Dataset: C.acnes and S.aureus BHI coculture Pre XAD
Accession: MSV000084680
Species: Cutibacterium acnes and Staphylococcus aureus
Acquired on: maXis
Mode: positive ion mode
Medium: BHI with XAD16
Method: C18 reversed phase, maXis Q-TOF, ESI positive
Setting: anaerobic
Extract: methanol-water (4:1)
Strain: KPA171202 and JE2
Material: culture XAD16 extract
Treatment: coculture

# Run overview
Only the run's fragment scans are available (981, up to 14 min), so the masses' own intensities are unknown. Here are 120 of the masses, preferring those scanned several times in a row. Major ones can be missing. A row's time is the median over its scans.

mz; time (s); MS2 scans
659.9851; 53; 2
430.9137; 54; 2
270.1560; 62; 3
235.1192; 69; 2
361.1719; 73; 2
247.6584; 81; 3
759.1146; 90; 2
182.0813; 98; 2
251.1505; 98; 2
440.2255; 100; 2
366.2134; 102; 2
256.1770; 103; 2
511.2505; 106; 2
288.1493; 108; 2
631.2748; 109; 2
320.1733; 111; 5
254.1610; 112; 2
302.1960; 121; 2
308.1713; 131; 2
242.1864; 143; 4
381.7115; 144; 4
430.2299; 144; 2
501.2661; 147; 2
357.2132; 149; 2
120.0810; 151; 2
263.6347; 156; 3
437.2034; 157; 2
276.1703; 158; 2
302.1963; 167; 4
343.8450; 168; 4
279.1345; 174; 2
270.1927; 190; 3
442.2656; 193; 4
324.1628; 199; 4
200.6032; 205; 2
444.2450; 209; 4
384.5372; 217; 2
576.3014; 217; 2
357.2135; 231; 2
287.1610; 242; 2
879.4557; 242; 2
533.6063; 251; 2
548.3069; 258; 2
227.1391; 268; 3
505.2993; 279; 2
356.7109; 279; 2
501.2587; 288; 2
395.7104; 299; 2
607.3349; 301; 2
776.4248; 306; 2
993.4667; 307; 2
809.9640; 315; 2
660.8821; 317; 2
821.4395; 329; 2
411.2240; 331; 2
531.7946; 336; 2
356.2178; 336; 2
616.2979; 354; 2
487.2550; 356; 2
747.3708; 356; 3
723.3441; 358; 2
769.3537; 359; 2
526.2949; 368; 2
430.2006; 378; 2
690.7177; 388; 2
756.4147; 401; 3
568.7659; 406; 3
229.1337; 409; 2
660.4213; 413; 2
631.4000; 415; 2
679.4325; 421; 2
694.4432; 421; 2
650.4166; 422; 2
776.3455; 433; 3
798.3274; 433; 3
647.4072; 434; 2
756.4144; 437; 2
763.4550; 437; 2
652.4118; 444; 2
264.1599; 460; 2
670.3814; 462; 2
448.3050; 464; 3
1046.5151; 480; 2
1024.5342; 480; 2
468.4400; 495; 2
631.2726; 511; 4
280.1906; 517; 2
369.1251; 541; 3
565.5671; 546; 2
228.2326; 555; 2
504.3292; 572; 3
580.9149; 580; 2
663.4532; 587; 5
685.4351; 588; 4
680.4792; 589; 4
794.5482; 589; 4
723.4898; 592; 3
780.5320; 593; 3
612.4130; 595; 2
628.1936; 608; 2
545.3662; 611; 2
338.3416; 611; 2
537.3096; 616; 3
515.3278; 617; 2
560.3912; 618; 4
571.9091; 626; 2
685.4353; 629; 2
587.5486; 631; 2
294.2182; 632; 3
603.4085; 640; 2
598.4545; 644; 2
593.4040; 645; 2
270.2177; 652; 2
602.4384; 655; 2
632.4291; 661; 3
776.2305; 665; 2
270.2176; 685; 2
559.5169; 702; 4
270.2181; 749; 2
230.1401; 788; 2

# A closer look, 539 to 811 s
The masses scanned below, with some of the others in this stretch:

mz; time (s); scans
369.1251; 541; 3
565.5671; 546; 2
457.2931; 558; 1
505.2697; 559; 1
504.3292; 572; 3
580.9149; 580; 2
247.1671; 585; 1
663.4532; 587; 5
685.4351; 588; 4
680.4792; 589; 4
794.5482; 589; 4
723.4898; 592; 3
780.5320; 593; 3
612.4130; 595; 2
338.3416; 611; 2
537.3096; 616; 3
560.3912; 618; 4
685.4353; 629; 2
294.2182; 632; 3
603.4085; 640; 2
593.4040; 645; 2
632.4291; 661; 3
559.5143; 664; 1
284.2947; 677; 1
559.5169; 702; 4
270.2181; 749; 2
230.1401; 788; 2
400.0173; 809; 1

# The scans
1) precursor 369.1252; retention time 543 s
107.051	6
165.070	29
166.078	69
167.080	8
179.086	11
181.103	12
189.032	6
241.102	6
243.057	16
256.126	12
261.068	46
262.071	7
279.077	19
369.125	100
Composition C21H22O4P+; not identified further. Estimated probability 1.00. Likely class: Organic phosphoric acids and derivatives.
Peak formulas, by exact mass: 165.070 = C13H9+; 166.078 = C13H10+•; 179.086 = C14H11+; 189.032 = C7H10O4P+; 241.102 = C19H13+; 256.126 = C20H16+•; 261.068 = C14H14O3P+; 279.077 = C14H16O4P+ loss of C7H6; 369.125 = precursor

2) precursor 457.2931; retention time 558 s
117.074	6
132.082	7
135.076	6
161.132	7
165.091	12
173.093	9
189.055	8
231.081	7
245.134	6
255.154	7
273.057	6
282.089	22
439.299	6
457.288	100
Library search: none. No formula scored well. Fragments with one fitting formula: 173.093 C7H13N2O3+, 161.132 C12H17+.

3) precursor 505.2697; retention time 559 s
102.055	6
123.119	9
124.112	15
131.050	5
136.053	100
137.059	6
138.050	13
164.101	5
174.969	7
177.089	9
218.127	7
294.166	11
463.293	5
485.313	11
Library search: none. No formula scored well. Fragments with one fitting formula: 124.112 C8H14N+, 102.055 C4H8NO2+.

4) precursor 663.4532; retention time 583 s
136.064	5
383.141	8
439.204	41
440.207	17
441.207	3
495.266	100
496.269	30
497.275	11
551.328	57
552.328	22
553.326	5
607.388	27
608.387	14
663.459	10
C42H63O4P, seen as [M+H]+. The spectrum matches Tris(2,4-di-tert-butylphenyl)phosphate, CC(C)(C)c1ccc(OP(=O)(Oc2ccc(C(C)(C)C)cc2C(C)(C)C)Oc2ccc(C(C)(C)C)cc2C(C)(C)C)c(C(C)(C)C)c1 (MSI level 2). A positional isomer or stereoisomer could give the same spectrum. Belongs to Organic phosphoric acids and derivatives.
Peak formulas, by exact mass: 383.141 = C22H24O4P+; 439.204 = C26H32O4P+; 495.266 = C30H40O4P+; 551.328 = C34H48O4P+; 663.459 = precursor

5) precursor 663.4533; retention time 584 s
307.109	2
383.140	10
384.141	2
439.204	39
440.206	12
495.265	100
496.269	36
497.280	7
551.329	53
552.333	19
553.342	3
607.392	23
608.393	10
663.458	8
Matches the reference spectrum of Tris(2,4-di-tert-butylphenyl)phosphate. Formula C42H63O4P, ion [M+H]+, structure CC(C)(C)c1ccc(OP(=O)(Oc2ccc(C(C)(C)C)cc2C(C)(C)C)Oc2ccc(C(C)(C)C)cc2C(C)(C)C)c(C(C)(C)C)c1. Belongs to Organic acids and derivatives > Organic phosphoric acids and derivatives.
Peak formulas, by exact mass: 383.140 = C22H24O4P+; 439.204 = C26H32O4P+; 495.265 = C30H40O4P+; 551.329 = C34H48O4P+; 607.392 = C38H56O4P+ loss of C4H8; 663.458 = precursor

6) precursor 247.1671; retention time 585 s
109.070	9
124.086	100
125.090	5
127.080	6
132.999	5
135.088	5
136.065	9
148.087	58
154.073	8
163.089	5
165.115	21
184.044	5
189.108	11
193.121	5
Tentative composition C12H19N6+. This scan alone may not settle the call. Estimated probability 0.90.
Peak formulas, by exact mass: 124.086 = C6H10N3+; 148.087 = C8H10N3+ loss of C4H9N3

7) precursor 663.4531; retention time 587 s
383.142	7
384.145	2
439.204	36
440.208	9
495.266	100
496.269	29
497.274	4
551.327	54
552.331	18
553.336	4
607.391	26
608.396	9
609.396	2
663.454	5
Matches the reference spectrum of Tris(2,4-di-tert-butylphenyl)phosphate. Formula C42H63O4P, ion [M+H]+, structure CC(C)(C)c1ccc(OP(=O)(Oc2ccc(C(C)(C)C)cc2C(C)(C)C)Oc2ccc(C(C)(C)C)cc2C(C)(C)C)c(C(C)(C)C)c1. A positional isomer or stereoisomer could give the same spectrum.
Peak formulas, by exact mass: 383.142 = C22H24O4P+; 439.204 = C26H32O4P+; 495.266 = C30H40O4P+; 551.327 = C34H48O4P+; 607.391 = C38H56O4P+ loss of C4H8; 663.454 = precursor

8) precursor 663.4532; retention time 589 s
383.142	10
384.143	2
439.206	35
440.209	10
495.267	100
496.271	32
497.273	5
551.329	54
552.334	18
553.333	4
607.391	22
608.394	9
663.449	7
C42H63O4P, seen as [M+H]+. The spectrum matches Tris(2,4-di-tert-butylphenyl)phosphate, CC(C)(C)c1ccc(OP(=O)(Oc2ccc(C(C)(C)C)cc2C(C)(C)C)Oc2ccc(C(C)(C)C)cc2C(C)(C)C)c(C(C)(C)C)c1 (MSI level 2).
Peak formulas, by exact mass: 383.142 = C22H24O4P+; 439.206 = C26H32O4P+; 495.267 = C30H40O4P+; 551.329 = C34H48O4P+; 607.391 = C38H56O4P+ loss of C4H8; 663.449 = precursor

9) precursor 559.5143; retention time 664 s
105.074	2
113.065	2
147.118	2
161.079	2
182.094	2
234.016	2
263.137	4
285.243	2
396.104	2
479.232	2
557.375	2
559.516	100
Tentative composition C34H68N2NaO2+. Another ion of the same compound would help confirm this.

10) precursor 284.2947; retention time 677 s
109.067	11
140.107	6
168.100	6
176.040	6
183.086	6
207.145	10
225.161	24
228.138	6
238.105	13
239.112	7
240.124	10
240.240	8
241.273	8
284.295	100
Tentative composition C18H38NO+.

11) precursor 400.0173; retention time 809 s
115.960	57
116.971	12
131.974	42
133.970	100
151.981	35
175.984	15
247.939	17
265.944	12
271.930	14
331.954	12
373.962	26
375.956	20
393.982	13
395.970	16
Likely inorganic or metal-containing ion. Estimated probability 0.65.

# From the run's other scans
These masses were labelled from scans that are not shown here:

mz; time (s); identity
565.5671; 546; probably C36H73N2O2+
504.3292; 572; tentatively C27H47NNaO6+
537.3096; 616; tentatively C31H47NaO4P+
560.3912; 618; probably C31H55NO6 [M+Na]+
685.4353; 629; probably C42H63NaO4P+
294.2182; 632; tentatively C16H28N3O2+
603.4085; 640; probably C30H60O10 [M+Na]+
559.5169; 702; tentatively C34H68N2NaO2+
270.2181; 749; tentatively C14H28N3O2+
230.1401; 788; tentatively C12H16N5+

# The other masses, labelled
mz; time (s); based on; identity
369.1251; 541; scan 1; C21H22O4P+
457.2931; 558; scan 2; unlabelled
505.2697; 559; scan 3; unlabelled
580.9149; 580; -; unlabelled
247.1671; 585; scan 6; tentatively C12H19N6+
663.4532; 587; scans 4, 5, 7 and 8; putatively Tris(2,4-di-tert-butylphenyl)phosphate, C42H63O4P [M+H]+, usually a lab contaminant
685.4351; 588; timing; probably [M+Na]+ of the molecule that gives 663.4532 (putatively Tris(2,4-di-tert-butylphenyl)phosphate), usually a lab contaminant
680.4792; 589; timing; probably [M+NH4]+ of the molecule that gives 663.4532 (putatively Tris(2,4-di-tert-butylphenyl)phosphate), usually a lab contaminant
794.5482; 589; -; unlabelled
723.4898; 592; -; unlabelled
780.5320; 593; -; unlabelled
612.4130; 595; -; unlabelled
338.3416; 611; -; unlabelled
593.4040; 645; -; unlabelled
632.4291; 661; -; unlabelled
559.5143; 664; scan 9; tentatively C34H68N2NaO2+
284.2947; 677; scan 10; tentatively C18H38NO+
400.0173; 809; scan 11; probably an inorganic or metal-containing ion

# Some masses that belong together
- At 587 s, 3 masses probably come from one molecule, putatively Tris(2,4-di-tert-butylphenyl)phosphate (C42H63O4P), usually a lab contaminant: 663.4532 [M+H]+, 685.4351 [M+Na]+ and 680.4792 [M+NH4]+.